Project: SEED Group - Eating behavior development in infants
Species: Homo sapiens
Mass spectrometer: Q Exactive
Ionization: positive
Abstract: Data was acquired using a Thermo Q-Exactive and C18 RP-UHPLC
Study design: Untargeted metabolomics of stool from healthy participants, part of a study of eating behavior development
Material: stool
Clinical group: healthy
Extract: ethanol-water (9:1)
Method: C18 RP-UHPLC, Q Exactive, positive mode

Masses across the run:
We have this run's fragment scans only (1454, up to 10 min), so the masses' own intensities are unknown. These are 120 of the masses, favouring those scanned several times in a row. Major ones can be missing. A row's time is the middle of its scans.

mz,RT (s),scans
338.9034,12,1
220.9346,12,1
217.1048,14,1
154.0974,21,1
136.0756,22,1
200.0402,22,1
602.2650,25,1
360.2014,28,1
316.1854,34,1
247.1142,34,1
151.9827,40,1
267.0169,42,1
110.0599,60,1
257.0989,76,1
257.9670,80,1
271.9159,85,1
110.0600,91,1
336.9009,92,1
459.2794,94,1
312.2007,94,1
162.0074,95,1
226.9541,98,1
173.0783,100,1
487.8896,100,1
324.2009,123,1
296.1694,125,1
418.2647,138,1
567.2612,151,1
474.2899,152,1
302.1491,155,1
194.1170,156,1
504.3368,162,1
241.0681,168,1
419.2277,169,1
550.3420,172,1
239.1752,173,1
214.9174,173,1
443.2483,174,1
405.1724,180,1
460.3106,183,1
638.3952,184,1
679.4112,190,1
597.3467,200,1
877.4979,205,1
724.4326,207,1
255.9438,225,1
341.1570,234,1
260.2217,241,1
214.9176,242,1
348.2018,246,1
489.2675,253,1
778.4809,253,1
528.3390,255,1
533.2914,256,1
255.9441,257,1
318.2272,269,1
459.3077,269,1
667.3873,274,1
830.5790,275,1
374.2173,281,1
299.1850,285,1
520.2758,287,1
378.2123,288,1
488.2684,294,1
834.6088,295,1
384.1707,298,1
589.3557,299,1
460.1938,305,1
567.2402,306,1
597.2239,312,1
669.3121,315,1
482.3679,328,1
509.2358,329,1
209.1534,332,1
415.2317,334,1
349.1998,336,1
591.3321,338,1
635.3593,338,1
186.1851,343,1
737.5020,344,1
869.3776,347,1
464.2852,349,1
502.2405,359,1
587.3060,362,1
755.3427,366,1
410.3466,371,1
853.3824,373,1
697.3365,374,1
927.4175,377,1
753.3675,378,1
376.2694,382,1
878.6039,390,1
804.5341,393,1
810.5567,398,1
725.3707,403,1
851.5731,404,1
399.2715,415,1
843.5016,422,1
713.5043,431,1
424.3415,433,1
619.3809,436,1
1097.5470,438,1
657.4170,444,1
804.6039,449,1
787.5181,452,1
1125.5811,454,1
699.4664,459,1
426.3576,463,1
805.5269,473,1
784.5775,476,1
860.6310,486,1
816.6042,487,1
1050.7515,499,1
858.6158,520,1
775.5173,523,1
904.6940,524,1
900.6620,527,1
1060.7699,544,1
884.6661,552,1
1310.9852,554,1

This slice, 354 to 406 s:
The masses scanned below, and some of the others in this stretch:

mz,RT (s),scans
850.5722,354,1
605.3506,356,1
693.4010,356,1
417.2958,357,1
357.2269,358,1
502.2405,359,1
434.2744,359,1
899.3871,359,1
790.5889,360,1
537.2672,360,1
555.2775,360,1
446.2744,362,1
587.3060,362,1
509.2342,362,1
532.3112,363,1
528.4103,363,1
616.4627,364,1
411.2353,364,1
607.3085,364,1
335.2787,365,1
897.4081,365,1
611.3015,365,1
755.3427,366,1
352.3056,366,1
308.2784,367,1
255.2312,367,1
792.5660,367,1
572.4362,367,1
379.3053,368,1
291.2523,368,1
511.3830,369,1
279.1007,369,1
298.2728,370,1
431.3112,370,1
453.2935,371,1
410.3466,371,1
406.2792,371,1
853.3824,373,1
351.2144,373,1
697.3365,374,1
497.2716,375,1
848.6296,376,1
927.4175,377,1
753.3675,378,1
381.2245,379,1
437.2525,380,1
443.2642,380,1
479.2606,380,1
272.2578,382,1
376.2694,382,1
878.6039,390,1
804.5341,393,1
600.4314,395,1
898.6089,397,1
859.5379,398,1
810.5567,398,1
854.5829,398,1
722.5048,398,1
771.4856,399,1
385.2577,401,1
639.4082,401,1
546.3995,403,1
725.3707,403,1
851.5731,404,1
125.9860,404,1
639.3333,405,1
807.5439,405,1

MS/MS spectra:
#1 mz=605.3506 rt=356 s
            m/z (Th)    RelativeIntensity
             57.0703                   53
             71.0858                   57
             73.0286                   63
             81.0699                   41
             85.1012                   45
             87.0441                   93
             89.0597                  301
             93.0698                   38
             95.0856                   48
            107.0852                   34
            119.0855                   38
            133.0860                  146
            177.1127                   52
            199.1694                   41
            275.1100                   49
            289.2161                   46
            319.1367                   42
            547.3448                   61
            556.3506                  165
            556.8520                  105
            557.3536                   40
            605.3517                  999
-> C28H54NaO12+; most likely C28H54O12 as [M+Na]+. No structure assigned. (p = 0.92).
Structure candidates for C28H54O12 [M+Na]+, most likely first:
- CCCCCCCCCC(=O)OCCOCCOCCOCCOCCOCCOCCOCCOCC(=O)O 43%
- not listed 57%
Peak formulas, by exact mass:
- 57.0703 C4H9+
- 71.0858 C5H11+
- 73.0286 C3H5O2+
- 81.0699 C6H9+
- 85.1012 C6H13+
- 87.0441 C4H7O2+
- 89.0597 C4H9O2+
- 93.0698 C7H9+
- 95.0856 C7H11+
- 107.0852 C8H11+
- 119.0855 C9H11+
- 177.1127 C8H17O4+
- 199.1694 C12H23O2+
- 275.1100 C10H20NaO7+
- 289.2161 C19H29O2+
- 319.1367 C12H24NaO8+
- 605.3517 C28H54NaO12+ precursor

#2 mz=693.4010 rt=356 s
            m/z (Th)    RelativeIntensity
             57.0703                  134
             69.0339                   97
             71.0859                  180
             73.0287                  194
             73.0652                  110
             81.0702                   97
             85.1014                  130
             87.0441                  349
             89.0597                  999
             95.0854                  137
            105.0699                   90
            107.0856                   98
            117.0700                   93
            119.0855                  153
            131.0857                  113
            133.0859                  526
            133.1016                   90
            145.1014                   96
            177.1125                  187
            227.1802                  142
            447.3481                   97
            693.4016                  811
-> Best ion formula, uncertain: C32H62NaO14+. (p = 0.51).
Structure candidates for C32H62O14 [M+Na]+, most likely first:
- CCCCCCCCCC(=O)OCCOCCOCCOCCOCCOCCOCCOCCOCCOCCOCC(=O)O 38%
- not listed 62%
Peak formulas, by exact mass:
- 57.0703 C4H9+
- 69.0339 C4H5O+
- 71.0859 C5H11+
- 73.0287 C3H5O2+
- 73.0652 C4H9O+
- 81.0702 C6H9+
- 85.1014 C6H13+
- 87.0441 C4H7O2+
- 89.0597 C4H9O2+
- 95.0854 C7H11+
- 105.0699 C8H9+
- 107.0856 C8H11+
- 117.0700 C9H9+
- 119.0855 C9H11+
- 131.0857 C10H11+
- 145.1014 C11H13+
- 177.1125 C8H17O4+
- 227.1802 C17H23+
- 693.4016 C32H62NaO14+ precursor

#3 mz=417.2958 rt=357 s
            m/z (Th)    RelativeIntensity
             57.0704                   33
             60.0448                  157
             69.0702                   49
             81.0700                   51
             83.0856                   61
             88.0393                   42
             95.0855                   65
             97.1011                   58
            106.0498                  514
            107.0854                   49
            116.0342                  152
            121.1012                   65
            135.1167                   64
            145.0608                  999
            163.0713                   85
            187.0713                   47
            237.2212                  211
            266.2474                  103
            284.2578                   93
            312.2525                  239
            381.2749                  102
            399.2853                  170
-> C21H41N2O6+; most likely C21H40N2O6 as [M+H]+. No structure assigned. (p = 1.00). Class: Carboxylic acids and derivatives.
Structure candidates for C21H40N2O6 [M+H]+, most likely first:
- CCCCCCCCCCCCCC(O)CC(=O)NCC(=O)NC(CO)C(=O)O (in silico) 15%
- CC(C)CCCCCCCCCCC(O)CC(=O)NCC(=O)NC(CO)C(=O)O (in silico) 6%
- not listed 79%
Peak formulas, by exact mass:
- 60.0448 C2H6NO+
- 69.0702 C5H9+
- 81.0700 C6H9+
- 83.0856 C6H11+
- 88.0393 C3H6NO2+
- 95.0855 C7H11+
- 97.1011 C7H13+
- 106.0498 C3H8NO3+
- 107.0854 C8H11+
- 116.0342 C4H6NO3+
- 121.1012 C9H13+
- 135.1167 C10H15+
- 145.0608 C5H9N2O3+
- 163.0713 C5H11N2O4+
- 187.0713 C7H11N2O4+
- 237.2212 C16H29O+ (loss of C5H12N2O5)
- 266.2474 C17H32NO+ (loss of C4H9NO5)
- 284.2578 C17H34NO2+ (loss of C4H7NO4)
- 312.2525 C18H34NO3+ (loss of C3H7NO3)
- 381.2749 C21H37N2O4+ (loss of 2 H2O)
- 399.2853 C21H39N2O5+ (loss of H2O)

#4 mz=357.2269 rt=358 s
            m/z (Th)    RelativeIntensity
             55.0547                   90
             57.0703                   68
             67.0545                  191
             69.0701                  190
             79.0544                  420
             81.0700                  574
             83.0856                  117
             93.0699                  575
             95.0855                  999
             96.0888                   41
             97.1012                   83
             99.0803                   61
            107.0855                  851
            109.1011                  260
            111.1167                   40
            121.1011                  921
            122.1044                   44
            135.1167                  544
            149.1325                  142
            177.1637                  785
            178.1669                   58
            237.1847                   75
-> C19H33O6+; most likely C19H32O6 as [M+H]+. No structure assigned. (p = 0.98).
Peak formulas, by exact mass:
- 55.0547 C4H7+
- 57.0703 C4H9+
- 67.0545 C5H7+
- 69.0701 C5H9+
- 79.0544 C6H7+
- 81.0700 C6H9+
- 83.0856 C6H11+
- 93.0699 C7H9+
- 95.0855 C7H11+
- 97.1012 C7H13+
- 99.0803 C6H11O+
- 107.0855 C8H11+
- 109.1011 C8H13+
- 121.1011 C9H13+
- 135.1167 C10H15+
- 149.1325 C11H17+
- 177.1637 C13H21+ (loss of C6H12O6)
- 237.1847 C15H25O2+ (loss of C4H8O4)

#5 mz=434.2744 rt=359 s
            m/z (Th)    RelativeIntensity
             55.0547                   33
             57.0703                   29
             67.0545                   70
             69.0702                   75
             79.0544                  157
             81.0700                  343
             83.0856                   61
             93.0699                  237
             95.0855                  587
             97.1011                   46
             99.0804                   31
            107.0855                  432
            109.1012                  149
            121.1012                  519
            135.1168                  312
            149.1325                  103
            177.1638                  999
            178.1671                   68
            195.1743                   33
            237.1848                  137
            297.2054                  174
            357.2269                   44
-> C21H40NO8+; most likely C21H36O8 as [M+NH4]+. No structure assigned. (p = 1.00). Class: Carboxylic acids and derivatives.
Peak formulas, by exact mass:
- 67.0545 C5H7+
- 69.0702 C5H9+
- 79.0544 C6H7+
- 81.0700 C6H9+
- 83.0856 C6H11+
- 93.0699 C7H9+
- 95.0855 C7H11+
- 97.1011 C7H13+
- 107.0855 C8H11+
- 109.1012 C8H13+
- 121.1012 C9H13+
- 135.1168 C10H15+
- 149.1325 C11H17+
- 177.1638 C13H21+
- 237.1848 C15H25O2+ (loss of C6H15NO6)
- 297.2054 C17H29O4+ (loss of C4H11NO4)
- 357.2269 C19H33O6+ (loss of C2H7NO2)

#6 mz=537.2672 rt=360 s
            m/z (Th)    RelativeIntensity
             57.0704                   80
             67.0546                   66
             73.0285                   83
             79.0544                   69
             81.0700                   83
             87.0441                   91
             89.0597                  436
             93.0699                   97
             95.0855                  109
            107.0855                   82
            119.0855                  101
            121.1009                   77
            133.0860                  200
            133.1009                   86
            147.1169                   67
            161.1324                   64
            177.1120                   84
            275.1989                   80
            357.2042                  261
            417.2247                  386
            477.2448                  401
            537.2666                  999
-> C26H42NaO10+; most likely C26H42O10 as [M+Na]+. No structure assigned. (p = 0.98).
Peak formulas, by exact mass:
- 57.0704 C4H9+
- 67.0546 C5H7+
- 73.0285 C3H5O2+
- 79.0544 C6H7+
- 81.0700 C6H9+
- 87.0441 C4H7O2+
- 89.0597 C4H9O2+
- 93.0699 C7H9+
- 95.0855 C7H11+
- 107.0855 C8H11+
- 119.0855 C9H11+
- 121.1009 C9H13+
- 147.1169 C11H15+
- 161.1324 C12H17+
- 177.1120 C8H17O4+
- 357.2042 C20H30NaO4+ (loss of C6H12O6)
- 477.2448 C24H38NaO8+ (loss of C2H4O2)
- 537.2666 C26H42NaO10+ precursor

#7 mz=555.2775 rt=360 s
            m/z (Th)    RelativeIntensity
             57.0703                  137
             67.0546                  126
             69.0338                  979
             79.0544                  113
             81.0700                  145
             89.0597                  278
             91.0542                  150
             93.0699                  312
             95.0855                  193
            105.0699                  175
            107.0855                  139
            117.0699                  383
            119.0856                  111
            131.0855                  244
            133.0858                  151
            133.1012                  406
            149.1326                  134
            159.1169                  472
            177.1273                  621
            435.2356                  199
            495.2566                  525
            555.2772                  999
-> The ion is C26H44NaO11+. This ion alone may not settle the call. (p = 0.94).
Peak formulas, by exact mass:
- 57.0703 C4H9+
- 67.0546 C5H7+
- 69.0338 C4H5O+
- 79.0544 C6H7+
- 81.0700 C6H9+
- 89.0597 C4H9O2+
- 91.0542 C7H7+
- 93.0699 C7H9+
- 95.0855 C7H11+
- 105.0699 C8H9+
- 107.0855 C8H11+
- 117.0699 C9H9+
- 119.0856 C9H11+
- 131.0855 C10H11+
- 149.1326 C11H17+
- 159.1169 C12H15+
- 177.1273 C12H17O+
- 495.2566 C24H40NaO9+ (loss of C2H4O2)
- 555.2772 C26H44NaO11+ precursor

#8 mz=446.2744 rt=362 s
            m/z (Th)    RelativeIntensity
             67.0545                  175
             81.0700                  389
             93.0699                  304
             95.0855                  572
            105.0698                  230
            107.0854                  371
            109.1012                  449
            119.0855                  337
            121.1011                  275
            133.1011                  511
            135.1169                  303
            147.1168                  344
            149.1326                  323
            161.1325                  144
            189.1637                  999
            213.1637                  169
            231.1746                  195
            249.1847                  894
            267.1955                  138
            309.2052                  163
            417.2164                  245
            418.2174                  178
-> C22H40NO8+; most likely C22H36O8 as [M+NH4]+. No structure assigned. (p = 0.99).
Peak formulas, by exact mass:
- 67.0545 C5H7+
- 81.0700 C6H9+
- 93.0699 C7H9+
- 95.0855 C7H11+
- 105.0698 C8H9+
- 107.0854 C8H11+
- 109.1012 C8H13+
- 119.0855 C9H11+
- 121.1011 C9H13+
- 135.1169 C10H15+
- 147.1168 C11H15+
- 149.1326 C11H17+
- 161.1325 C12H17+
- 189.1637 C14H21+
- 213.1637 C16H21+
- 231.1746 C16H23O+
- 249.1847 C16H25O2+ (loss of C6H15NO6)
- 267.1955 C16H27O3+ (loss of C6H13NO5)
- 309.2052 C18H29O4+ (loss of C4H11NO4)

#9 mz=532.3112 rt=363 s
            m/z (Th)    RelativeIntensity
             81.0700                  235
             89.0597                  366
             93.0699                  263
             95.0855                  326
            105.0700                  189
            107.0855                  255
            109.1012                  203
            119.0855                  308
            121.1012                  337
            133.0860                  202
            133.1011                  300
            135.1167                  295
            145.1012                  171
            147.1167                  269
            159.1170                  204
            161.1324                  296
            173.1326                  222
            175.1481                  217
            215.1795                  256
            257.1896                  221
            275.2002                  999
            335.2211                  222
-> Appears at about the same time as scan 6, and together they fit one molecule, C26H42O10, as [M+Na]+ there and [M+NH4]+ here. So this ion is probably C26H46NO10+.
Peak formulas, by exact mass:
- 81.0700 C6H9+
- 89.0597 C4H9O2+
- 93.0699 C7H9+
- 95.0855 C7H11+
- 105.0700 C8H9+
- 107.0855 C8H11+
- 109.1012 C8H13+
- 119.0855 C9H11+
- 121.1012 C9H13+
- 135.1167 C10H15+
- 145.1012 C11H13+
- 147.1167 C11H15+
- 159.1170 C12H15+
- 161.1324 C12H17+
- 173.1326 C13H17+
- 175.1481 C13H19+
- 215.1795 C16H23+
- 257.1896 C18H25O+
- 275.2002 C18H27O2+
- 335.2211 C20H31O4+ (loss of C6H15NO6)

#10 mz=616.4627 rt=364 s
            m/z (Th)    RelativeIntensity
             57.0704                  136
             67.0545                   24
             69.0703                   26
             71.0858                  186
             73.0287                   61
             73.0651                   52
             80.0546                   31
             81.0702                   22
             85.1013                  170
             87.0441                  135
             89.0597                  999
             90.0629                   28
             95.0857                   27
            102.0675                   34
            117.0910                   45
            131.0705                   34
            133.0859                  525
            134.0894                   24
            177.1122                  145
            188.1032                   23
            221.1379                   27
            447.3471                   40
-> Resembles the [M+NH4]+ spectrum of Polidocanol (CCCCCCCCCCCCOCCOCCOCCOCCOCCOCCOCCOCCOCCO, m/z 600.4681); the precursor differs by +O. (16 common, 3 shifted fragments) Likely C30H62O11, observed as [M+NH4]+. Suggests an extra oxygen (hydroxylated or oxidized form). The formula is firmer than the structure.
Peak formulas, by exact mass:
- 57.0704 C4H9+
- 69.0703 C5H9+
- 71.0858 C5H11+
- 73.0651 C4H9O+
- 85.1013 C6H13+
- 87.0441 C4H7O2+
- 89.0597 C4H9O2+
- 117.0910 C6H13O2+
- 131.0705 C6H11O3+
- 177.1122 C8H17O4+
- 221.1379 C10H21O5+

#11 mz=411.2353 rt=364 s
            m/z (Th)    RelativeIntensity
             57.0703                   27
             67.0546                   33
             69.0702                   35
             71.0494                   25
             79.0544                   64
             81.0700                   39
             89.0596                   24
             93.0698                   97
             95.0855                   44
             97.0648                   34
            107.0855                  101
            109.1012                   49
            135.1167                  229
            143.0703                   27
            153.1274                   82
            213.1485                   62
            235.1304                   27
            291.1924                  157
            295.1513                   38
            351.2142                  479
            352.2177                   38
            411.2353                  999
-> C20H36NaO7+; most likely C20H36O7 as [M+Na]+. No structure assigned. (p = 0.99).
Peak formulas, by exact mass:
- 57.0703 C4H9+
- 67.0546 C5H7+
- 69.0702 C5H9+
- 71.0494 C4H7O+
- 79.0544 C6H7+
- 81.0700 C6H9+
- 89.0596 C4H9O2+
- 93.0698 C7H9+
- 95.0855 C7H11+
- 97.0648 C6H9O+
- 107.0855 C8H11+
- 109.1012 C8H13+
- 135.1167 C10H15+
- 143.0703 C7H11O3+
- 153.1274 C10H17O+
- 213.1485 C12H21O3+ (loss of C8H15NaO4)
- 235.1304 C12H20NaO3+ (loss of C8H16O4)
- 291.1924 C16H28NaO3+ (loss of C4H8O4)
- 295.1513 C14H24NaO5+ (loss of C6H12O2)
- 351.2142 C18H32NaO5+ (loss of C2H4O2)
- 411.2353 C20H36NaO7+ precursor

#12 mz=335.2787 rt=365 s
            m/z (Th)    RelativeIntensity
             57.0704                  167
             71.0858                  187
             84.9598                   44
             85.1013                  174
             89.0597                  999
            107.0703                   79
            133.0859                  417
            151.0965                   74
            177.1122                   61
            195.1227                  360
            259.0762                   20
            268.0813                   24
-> [M+H]+ of C18H38O5; a weak lead is 2-[2-[2-(2-decoxyethoxy)ethoxy]ethoxy]ethanol, CCCCCCCCCCOCCOCCOCCOCCO or something close to it. (p = 0.69). Class: Organooxygen compounds.
Peak formulas, by exact mass:
- 57.0704 C4H9+
- 71.0858 C5H11+
- 85.1013 C6H13+
- 107.0703 C4H11O3+
- 151.0965 C6H15O4+ (loss of C12H24O)
- 195.1227 C8H19O5+ (loss of C10H20)

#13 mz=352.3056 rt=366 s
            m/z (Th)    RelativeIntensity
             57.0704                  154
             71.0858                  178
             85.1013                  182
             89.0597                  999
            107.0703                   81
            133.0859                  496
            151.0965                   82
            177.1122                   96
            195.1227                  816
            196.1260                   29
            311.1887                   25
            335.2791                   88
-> Comes out with scan 12, and together they fit one molecule, C18H38O5, as [M+H]+ there and [M+NH4]+ here. That would make the ion C18H42NO5+.
Structure candidates for C18H38O5 [M+NH4]+, most likely first:
- 2-[2-[2-(2-decoxyethoxy)ethoxy]ethoxy]ethanol, CCCCCCCCCCOCCOCCOCCOCCO 37%
- 2-[2-[2-[2-(8-methylnonoxy)ethoxy]ethoxy]ethoxy]ethanol, CC(C)CCCCCCCOCCOCCOCCOCCO 5%
- not listed 58%
Peak formulas, by exact mass:
- 57.0704 C4H9+
- 71.0858 C5H11+
- 85.1013 C6H13+
- 107.0703 C4H11O3+
- 151.0965 C6H15O4+
- 195.1227 C8H19O5+ (loss of C10H23N)
- 335.2791 C18H39O5+ (loss of NH3)

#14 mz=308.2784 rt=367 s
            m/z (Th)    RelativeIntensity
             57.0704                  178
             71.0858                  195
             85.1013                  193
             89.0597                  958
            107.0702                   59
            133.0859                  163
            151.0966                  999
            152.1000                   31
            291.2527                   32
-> C16H38NO4+; most likely C16H34O4 as [M+NH4]+. No structure assigned. (p = 0.97). Class: Organooxygen compounds.
Structure candidates for C16H34O4 [M+NH4]+, most likely first:
- 2-[2-(2-decoxyethoxy)ethoxy]ethanol, CCCCCCCCCCOCCOCCOCCO 49%
- 2-[2-[2-(8-methylnonoxy)ethoxy]ethoxy]ethanol, CC(C)CCCCCCCOCCOCCOCCO 14%
- 2-[2-[2-(3-methylnonoxy)ethoxy]ethoxy]ethanol, CCCCCCC(C)CCOCCOCCOCCO 6%
- 2-[2-[2-(7-methylnonoxy)ethoxy]ethoxy]ethanol, CCC(C)CCCCCCOCCOCCOCCO 4%
- not listed 27%
Peak formulas, by exact mass:
- 57.0704 C4H9+
- 71.0858 C5H11+
- 85.1013 C6H13+
- 107.0702 C4H11O3+
- 151.0966 C6H15O4+ (loss of C10H23N)

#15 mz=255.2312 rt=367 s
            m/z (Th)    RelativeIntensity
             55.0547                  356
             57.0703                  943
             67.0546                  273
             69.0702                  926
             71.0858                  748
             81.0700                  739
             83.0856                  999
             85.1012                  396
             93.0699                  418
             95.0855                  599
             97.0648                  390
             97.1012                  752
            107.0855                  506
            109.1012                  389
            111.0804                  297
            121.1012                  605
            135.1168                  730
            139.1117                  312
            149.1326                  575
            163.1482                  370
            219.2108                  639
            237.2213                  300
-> The ion is C16H31O2+. (p = 1.00). Class: Fatty Acyls.
Peak formulas, by exact mass:
- 55.0547 C4H7+
- 57.0703 C4H9+ (loss of C12H22O2)
- 67.0546 C5H7+ (loss of C11H24O2)
- 69.0702 C5H9+ (loss of C11H22O2)
- 71.0858 C5H11+ (loss of C11H20O2)
- 81.0700 C6H9+ (loss of C10H22O2)
- 83.0856 C6H11+ (loss of C10H20O2)
- 85.1012 C6H13+ (loss of C10H18O2)
- 93.0699 C7H9+
- 95.0855 C7H11+ (loss of C9H20O2)
- 97.0648 C6H9O+ (loss of C10H22O)
- 97.1012 C7H13+ (loss of C9H18O2)
- 107.0855 C8H11+
- 109.1012 C8H13+ (loss of C8H18O2)
- 111.0804 C7H11O+ (loss of C9H20O)
- 121.1012 C9H13+
- 135.1168 C10H15+
- 139.1117 C9H15O+ (loss of C7H16O)
- 219.2108 C16H27+ (loss of 2 H2O)
- 237.2213 C16H29O+ (loss of H2O)

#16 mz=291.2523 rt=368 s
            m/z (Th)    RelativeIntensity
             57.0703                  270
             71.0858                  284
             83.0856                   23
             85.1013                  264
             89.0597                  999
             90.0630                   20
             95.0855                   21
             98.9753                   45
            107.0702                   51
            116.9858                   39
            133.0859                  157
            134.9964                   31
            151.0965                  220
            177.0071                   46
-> Comes out with scan 14, and together they fit one molecule, C16H34O4, as [M+NH4]+ there and [M+H]+ here. [M+H]+ of C16H34O4; a weak lead is 2-[2-(2-decoxyethoxy)ethoxy]ethanol, CCCCCCCCCCOCCOCCOCCO or something close to it. (p = 0.70). Class: Organooxygen compounds.
Peak formulas, by exact mass:
- 57.0703 C4H9+
- 71.0858 C5H11+
- 85.1013 C6H13+
- 107.0702 C4H11O3+ (loss of C12H24O)
- 151.0965 C6H15O4+ (loss of C10H20)

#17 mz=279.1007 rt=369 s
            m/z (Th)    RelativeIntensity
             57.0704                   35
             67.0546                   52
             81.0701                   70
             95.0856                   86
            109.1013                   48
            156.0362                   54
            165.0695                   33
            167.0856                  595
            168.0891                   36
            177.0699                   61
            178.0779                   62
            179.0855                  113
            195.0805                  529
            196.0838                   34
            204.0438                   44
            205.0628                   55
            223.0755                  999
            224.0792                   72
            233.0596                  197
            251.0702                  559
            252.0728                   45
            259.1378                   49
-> C18H15O3+; most likely C18H14O3 as [M+H]+. No structure assigned. (p = 0.95).
Structure candidates for C18H14O3 [M+H]+, most likely first:
- 2-ethoxy-3-phenylnaphthalene-1,4-dione, CCOC1=C(c2ccccc2)C(=O)c2ccccc2C1=O 34%
- 2-ethoxy-6-phenylnaphthalene-1,4-dione, CCOC1=CC(=O)c2cc(-c3ccccc3)ccc2C1=O 12%
- 2-(4-ethoxyphenyl)naphthalene-1,4-dione, CCOc1ccc(C2=CC(=O)c3ccccc3C2=O)cc1 5%
- 2-ethoxy-5-phenylnaphthalene-1,4-dione, CCOC1=CC(=O)c2c(cccc2-c2ccccc2)C1=O 3%
- not listed 46%
Peak formulas, by exact mass:
- 67.0546 C5H7+
- 81.0701 C6H9+ (loss of C12H6O3)
- 167.0856 C13H11+ (loss of C5H4O3)
- 177.0699 C14H9+ (loss of C4H6O3)
- 179.0855 C14H11+ (loss of C4H4O3)
- 195.0805 C14H11O+ (loss of C4H4O2)
- 223.0755 C15H11O2+ (loss of C3H4O)
- 233.0596 C16H9O2+ (loss of C2H6O)
- 251.0702 C16H11O3+ (loss of C2H4)

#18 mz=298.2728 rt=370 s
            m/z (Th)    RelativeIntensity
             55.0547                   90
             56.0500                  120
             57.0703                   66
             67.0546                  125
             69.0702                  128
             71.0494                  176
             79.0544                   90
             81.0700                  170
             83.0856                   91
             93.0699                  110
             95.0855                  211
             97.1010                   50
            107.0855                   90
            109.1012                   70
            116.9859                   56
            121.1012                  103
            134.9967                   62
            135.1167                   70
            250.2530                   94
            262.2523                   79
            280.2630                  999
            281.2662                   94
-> The ion is C18H36NO2+. (p = 1.00).
Peak formulas, by exact mass:
- 55.0547 C4H7+
- 56.0500 C3H6N+
- 57.0703 C4H9+
- 67.0546 C5H7+
- 69.0702 C5H9+
- 71.0494 C4H7O+
- 79.0544 C6H7+
- 81.0700 C6H9+
- 83.0856 C6H11+
- 93.0699 C7H9+
- 95.0855 C7H11+
- 97.1010 C7H13+
- 107.0855 C8H11+
- 109.1012 C8H13+ (loss of C10H23NO2)
- 121.1012 C9H13+
- 135.1167 C10H15+
- 250.2530 C17H32N+ (loss of CH4O2)
- 262.2523 C18H32N+ (loss of 2 H2O)
- 280.2630 C18H34NO+ (loss of H2O)

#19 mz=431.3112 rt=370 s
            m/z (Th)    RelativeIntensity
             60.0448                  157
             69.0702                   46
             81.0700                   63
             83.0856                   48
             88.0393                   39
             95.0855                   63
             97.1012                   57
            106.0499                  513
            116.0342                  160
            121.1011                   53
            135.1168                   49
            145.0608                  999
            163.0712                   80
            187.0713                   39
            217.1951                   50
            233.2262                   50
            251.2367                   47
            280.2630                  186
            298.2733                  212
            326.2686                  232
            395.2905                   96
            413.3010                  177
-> C22H43N2O6+; most likely C22H42N2O6 as [M+H]+. No structure assigned. (p = 0.98). Class: Carboxylic acids and derivatives.
Peak formulas, by exact mass:
- 60.0448 C2H6NO+
- 69.0702 C5H9+
- 81.0700 C6H9+
- 83.0856 C6H11+
- 95.0855 C7H11+
- 97.1012 C7H13+
- 106.0499 C3H8NO3+
- 116.0342 C4H6NO3+
- 121.1011 C9H13+
- 135.1168 C10H15+
- 145.0608 C5H9N2O3+
- 163.0712 C5H11N2O4+
- 217.1951 C16H25+
- 233.2262 C17H29+ (loss of C5H14N2O6)
- 251.2367 C17H31O+ (loss of C5H12N2O5)
- 280.2630 C18H34NO+ (loss of C4H9NO5)
- 298.2733 C18H36NO2+ (loss of C4H7NO4)
- 326.2686 C19H36NO3+ (loss of C3H7NO3)
- 395.2905 C22H39N2O4+ (loss of 2 H2O)
- 413.3010 C22H41N2O5+ (loss of H2O)

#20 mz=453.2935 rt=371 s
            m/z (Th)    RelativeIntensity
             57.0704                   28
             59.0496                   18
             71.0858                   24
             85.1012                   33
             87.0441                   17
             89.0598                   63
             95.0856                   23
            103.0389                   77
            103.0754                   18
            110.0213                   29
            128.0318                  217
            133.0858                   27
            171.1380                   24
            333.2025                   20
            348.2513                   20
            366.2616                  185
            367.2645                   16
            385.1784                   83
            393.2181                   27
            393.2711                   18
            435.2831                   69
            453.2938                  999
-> Comes out with scan 19, and the two masses fit one molecule, C22H42N2O6, as [M+H]+ there and [M+Na]+ here. So this ion is probably C22H42N2NaO6+.
Structure candidates for C22H42N2O6 [M+Na]+, most likely first:
- N-3-hydroxy-13-methyl-hexadecanoyl glycyl-serine, CC(C)CCCCCCCCCCCC(O)CC(=O)NCC(=O)NC(CO)C(=O)O 10%
- not listed 90%
Peak formulas, by exact mass:
- 57.0704 C4H9+
- 59.0496 C3H7O+
- 71.0858 C5H11+
- 85.1012 C6H13+
- 87.0441 C4H7O2+
- 95.0856 C7H11+
- 103.0389 C4H7O3+
- 103.0754 C5H11O2+
- 110.0213 C3H5NNaO2+
- 128.0318 C3H7NNaO3+
- 171.1380 C10H19O2+
- 366.2616 C19H37NNaO4+ (loss of C3H5NO2)
- 393.2711 C20H38N2NaO4+ (loss of C2H4O2)
- 435.2831 C22H40N2NaO5+ (loss of H2O)
- 453.2938 C22H42N2NaO6+ precursor

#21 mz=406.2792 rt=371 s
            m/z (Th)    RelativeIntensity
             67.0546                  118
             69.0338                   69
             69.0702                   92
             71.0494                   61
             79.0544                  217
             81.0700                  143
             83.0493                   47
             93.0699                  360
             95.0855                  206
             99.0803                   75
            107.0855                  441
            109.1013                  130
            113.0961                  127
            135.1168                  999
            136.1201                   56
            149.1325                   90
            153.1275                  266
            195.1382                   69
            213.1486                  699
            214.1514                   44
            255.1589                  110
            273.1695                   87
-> C20H40NO7+; most likely C20H36O7 as [M+NH4]+. No structure assigned. (p = 0.99).
Peak formulas, by exact mass:
- 67.0546 C5H7+
- 69.0338 C4H5O+
- 69.0702 C5H9+
- 71.0494 C4H7O+
- 79.0544 C6H7+
- 81.0700 C6H9+
- 83.0493 C5H7O+
- 93.0699 C7H9+
- 95.0855 C7H11+
- 99.0803 C6H11O+
- 107.0855 C8H11+
- 109.1013 C8H13+
- 113.0961 C7H13O+
- 135.1168 C10H15+
- 149.1325 C11H17+
- 153.1275 C10H17O+
- 195.1382 C12H19O2+
- 213.1486 C12H21O3+ (loss of C8H19NO4)
- 273.1695 C14H25O5+ (loss of C6H15NO2)

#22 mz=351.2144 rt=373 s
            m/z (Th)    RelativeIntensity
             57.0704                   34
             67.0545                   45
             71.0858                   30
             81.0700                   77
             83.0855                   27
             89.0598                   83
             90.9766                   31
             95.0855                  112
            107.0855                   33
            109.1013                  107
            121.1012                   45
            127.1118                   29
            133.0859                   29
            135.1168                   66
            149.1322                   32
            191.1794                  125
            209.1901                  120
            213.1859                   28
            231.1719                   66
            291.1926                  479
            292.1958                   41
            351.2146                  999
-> C18H32NaO5+; most likely C18H32O5 as [M+Na]+. No structure assigned. (p = 0.97).
Peak formulas, by exact mass:
- 57.0704 C4H9+
- 67.0545 C5H7+
- 71.0858 C5H11+
- 81.0700 C6H9+
- 83.0855 C6H11+
- 95.0855 C7H11+
- 107.0855 C8H11+
- 109.1013 C8H13+
- 121.1012 C9H13+
- 127.1118 C8H15O+
- 135.1168 C10H15+
- 149.1322 C11H17+
- 191.1794 C14H23+ (loss of C4H9NaO5)
- 209.1901 C14H25O+ (loss of C4H7NaO4)
- 213.1859 C13H25O2+ (loss of C5H7NaO3)
- 231.1719 C14H24NaO+ (loss of C4H8O4)
- 291.1926 C16H28NaO3+ (loss of C2H4O2)
- 351.2146 C18H32NaO5+ precursor

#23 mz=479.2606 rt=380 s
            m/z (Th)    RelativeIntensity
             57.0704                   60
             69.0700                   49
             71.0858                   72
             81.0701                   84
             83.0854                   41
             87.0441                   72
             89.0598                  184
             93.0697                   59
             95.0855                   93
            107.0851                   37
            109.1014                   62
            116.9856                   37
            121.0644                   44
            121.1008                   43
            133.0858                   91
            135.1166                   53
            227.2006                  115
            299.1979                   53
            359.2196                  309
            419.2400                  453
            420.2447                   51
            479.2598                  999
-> C24H40NaO8+; most likely C24H40O8 as [M+Na]+. No structure assigned. (p = 0.98).
Peak formulas, by exact mass:
- 57.0704 C4H9+
- 69.0700 C5H9+
- 71.0858 C5H11+
- 81.0701 C6H9+
- 83.0854 C6H11+
- 87.0441 C4H7O2+
- 89.0598 C4H9O2+
- 93.0697 C7H9+
- 95.0855 C7H11+
- 107.0851 C8H11+
- 109.1014 C8H13+
- 121.0644 C8H9O+
- 121.1008 C9H13+
- 135.1166 C10H15+
- 227.2006 C14H27O2+
- 299.1979 C18H28NaO2+ (loss of C6H12O6)
- 419.2400 C22H36NaO6+ (loss of C2H4O2)
- 479.2598 C24H40NaO8+ precursor

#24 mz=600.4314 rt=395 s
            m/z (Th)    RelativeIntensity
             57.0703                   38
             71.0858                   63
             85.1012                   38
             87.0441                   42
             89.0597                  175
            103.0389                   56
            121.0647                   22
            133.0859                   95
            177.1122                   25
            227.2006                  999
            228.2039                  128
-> C29H62NO11+; most likely C29H58O11 as [M+NH4]+. No structure assigned. (p = 0.96).
Structure candidates for C29H58O11 [M+NH4]+, most likely first:
- CCCCCCCCCCCC(=O)OCCOCCOCCOCCOCC(O)COCCOCCOCCO (in silico) 5%
- CCCCCCCCCCCC(=O)OCCOCC(O)COCCOCCOCCOCCOCCOCCO (in silico) 4%
- CCCCCCCCCCCC(=O)OCCOCCOCCOCCOCCOCCOCCOCC(O)CO (in silico) 3%
- CCCCCCCCCCCC(=O)OCCOCCOCCOCC(O)COCCOCCOCCOCCO (in silico) 3%
- not listed 85%
Peak formulas, by exact mass:
- 71.0858 C5H11+
- 87.0441 C4H7O2+
- 89.0597 C4H9O2+
- 103.0389 C4H7O3+
- 227.2006 C14H27O2+

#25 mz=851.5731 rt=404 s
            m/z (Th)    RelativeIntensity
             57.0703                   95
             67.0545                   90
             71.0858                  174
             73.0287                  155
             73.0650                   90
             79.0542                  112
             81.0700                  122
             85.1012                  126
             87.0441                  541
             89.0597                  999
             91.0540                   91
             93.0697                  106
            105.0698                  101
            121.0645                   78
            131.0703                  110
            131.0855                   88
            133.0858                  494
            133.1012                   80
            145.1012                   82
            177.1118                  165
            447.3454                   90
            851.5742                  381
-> Low-mass fragments fit 145.1012 C11H13+, 131.0855 C10H11+, 105.0698 C8H9+, 93.0697 C7H9+, 91.0540 C7H7+, 89.0597 C4H9O2+, 87.0441 C4H7O2+, 85.1012 C6H13+, 81.0700 C6H9+, 79.0542 C6H7+, 73.0650 C4H9O+, 73.0287 C3H5O2+, 71.0858 C5H11+, 67.0545 C5H7+, 57.0703 C4H9+. Often a marker: 89.0597 (polyethylene glycol unit); isomers are possible. Formula: undetermined. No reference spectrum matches.

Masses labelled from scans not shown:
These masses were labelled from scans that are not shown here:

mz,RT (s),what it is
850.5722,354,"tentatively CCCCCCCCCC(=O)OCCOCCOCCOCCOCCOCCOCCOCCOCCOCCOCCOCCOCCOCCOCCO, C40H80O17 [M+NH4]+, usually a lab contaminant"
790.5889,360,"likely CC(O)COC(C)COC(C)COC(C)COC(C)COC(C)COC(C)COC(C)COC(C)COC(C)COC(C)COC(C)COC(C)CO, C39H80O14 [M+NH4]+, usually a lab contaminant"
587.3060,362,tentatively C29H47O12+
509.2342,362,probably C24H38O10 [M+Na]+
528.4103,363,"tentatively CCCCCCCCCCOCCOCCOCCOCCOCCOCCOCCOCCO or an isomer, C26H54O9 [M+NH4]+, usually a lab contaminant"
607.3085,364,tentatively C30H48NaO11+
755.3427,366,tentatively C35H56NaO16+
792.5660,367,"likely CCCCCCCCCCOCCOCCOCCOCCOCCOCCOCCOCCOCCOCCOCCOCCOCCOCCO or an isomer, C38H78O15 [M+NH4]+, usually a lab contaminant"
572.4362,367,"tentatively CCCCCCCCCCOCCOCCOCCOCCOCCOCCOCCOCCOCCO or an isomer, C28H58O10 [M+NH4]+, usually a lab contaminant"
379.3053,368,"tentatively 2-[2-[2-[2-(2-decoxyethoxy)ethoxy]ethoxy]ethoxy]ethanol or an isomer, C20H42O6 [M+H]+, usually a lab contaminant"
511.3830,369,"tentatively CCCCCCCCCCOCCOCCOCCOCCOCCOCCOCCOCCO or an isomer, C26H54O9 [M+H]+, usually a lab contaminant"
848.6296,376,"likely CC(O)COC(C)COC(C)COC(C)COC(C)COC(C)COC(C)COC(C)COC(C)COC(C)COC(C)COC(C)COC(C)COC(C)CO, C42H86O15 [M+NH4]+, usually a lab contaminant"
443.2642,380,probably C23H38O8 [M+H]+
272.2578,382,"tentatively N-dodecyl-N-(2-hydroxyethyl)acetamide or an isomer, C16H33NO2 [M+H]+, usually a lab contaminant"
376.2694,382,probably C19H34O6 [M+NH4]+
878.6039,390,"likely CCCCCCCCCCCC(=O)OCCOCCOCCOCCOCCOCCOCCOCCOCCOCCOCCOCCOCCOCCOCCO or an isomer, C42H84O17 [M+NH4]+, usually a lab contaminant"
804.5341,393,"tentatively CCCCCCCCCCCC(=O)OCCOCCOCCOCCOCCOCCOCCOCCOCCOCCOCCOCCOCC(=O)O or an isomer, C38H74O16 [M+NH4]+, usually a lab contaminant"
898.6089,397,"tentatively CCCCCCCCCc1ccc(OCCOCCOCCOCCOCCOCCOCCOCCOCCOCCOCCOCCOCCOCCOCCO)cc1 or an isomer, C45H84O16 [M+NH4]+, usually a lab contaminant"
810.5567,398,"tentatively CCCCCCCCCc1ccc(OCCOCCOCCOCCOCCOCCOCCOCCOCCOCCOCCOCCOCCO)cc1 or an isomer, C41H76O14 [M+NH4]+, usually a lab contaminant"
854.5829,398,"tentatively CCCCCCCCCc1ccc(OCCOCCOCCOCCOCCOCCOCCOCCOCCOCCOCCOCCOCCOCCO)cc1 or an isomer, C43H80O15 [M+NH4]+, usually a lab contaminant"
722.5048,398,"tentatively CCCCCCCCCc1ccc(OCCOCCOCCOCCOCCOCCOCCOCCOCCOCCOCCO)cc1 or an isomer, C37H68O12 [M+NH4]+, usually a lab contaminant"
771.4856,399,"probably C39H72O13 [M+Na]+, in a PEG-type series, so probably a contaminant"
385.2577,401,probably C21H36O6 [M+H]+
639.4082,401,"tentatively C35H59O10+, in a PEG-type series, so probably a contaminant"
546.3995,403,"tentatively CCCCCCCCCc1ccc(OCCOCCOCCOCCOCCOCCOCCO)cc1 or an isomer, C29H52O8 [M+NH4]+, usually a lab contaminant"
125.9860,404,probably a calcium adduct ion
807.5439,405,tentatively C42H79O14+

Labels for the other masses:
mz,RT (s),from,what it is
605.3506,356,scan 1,probably C28H54O12 [M+Na]+
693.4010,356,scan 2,tentatively C32H62NaO14+
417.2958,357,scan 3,probably C21H40N2O6 [M+H]+
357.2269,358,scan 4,probably C19H32O6 [M+H]+
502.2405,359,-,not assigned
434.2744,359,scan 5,probably C21H36O8 [M+NH4]+
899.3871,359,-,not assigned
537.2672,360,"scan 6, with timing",probably [M+Na]+ of the molecule that gives 532.3112 (C26H42O10)
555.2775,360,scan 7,probably C26H44NaO11+
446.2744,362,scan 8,probably C22H36O8 [M+NH4]+
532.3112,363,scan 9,probably C26H42O10 [M+NH4]+
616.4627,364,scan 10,"probably C30H62O11 [M+NH4]+, in a PEG-type series, so probably a contaminant"
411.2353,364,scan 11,probably C20H36O7 [M+Na]+
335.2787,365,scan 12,"tentatively 2-[2-[2-(2-decoxyethoxy)ethoxy]ethoxy]ethanol or an isomer, C18H38O5 [M+H]+, usually a lab contaminant"
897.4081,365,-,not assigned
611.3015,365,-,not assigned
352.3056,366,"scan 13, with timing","probably [M+NH4]+ of the molecule that gives 335.2787 (C18H38O5), usually a lab contaminant"
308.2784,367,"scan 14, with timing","probably [M+NH4]+ of the molecule that gives 291.2523 (tentatively 2-[2-(2-decoxyethoxy)ethoxy]ethanol or an isomer), usually a lab contaminant"
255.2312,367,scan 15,C16H31O2+
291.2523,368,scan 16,"tentatively 2-[2-(2-decoxyethoxy)ethoxy]ethanol or an isomer, C16H34O4 [M+H]+, usually a lab contaminant"
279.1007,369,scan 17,probably C18H14O3 [M+H]+
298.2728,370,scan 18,C18H36NO2+
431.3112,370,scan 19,probably C22H42N2O6 [M+H]+
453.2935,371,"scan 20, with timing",probably [M+Na]+ of the molecule that gives 431.3112 (C22H42N2O6)
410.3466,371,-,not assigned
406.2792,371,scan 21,probably C20H36O7 [M+NH4]+
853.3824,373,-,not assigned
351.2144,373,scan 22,probably C18H32O5 [M+Na]+
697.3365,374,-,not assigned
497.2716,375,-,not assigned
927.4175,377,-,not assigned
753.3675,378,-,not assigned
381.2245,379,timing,probably [M+Na]+ of the molecule that gives 376.2694 (C19H34O6)
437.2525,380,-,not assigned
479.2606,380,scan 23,probably C24H40O8 [M+Na]+
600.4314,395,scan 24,probably C29H58O11 [M+NH4]+
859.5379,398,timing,"probably [M+Na]+ of the molecule that gives 854.5829 (C43H80O15), usually a lab contaminant"
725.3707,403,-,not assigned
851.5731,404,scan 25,not assigned
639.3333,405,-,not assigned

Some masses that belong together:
- At 363 s, 2 masses probably come from one molecule, C26H42O10: 532.3112 [M+NH4]+ and 537.2672 [M+Na]+.
- At 365 s, 2 masses probably come from one molecule, tentatively 2-[2-[2-(2-decoxyethoxy)ethoxy]ethoxy]ethanol or an isomer (C18H38O5), usually a lab contaminant: 335.2787 [M+H]+ and 352.3056 [M+NH4]+.
- At 368 s, 2 masses probably come from one molecule, tentatively 2-[2-(2-decoxyethoxy)ethoxy]ethanol or an isomer (C16H34O4), usually a lab contaminant: 291.2523 [M+H]+ and 308.2784 [M+NH4]+.
- At 370 s, 2 masses probably come from one molecule, C22H42N2O6: 431.3112 [M+H]+ and 453.2935 [M+Na]+.
- At 382 s, 2 masses probably come from one molecule, C19H34O6: 376.2694 [M+NH4]+ and 381.2245 [M+Na]+.
- At 398 s, 2 masses probably come from one molecule, tentatively CCCCCCCCCc1ccc(OCCOCCOCCOCCOCCOCCOCCOCCOCCOCCOCCOCCOCCOCCO)cc1 or an isomer (C43H80O15), usually a lab contaminant: 854.5829 [M+NH4]+ and 859.5379 [M+Na]+.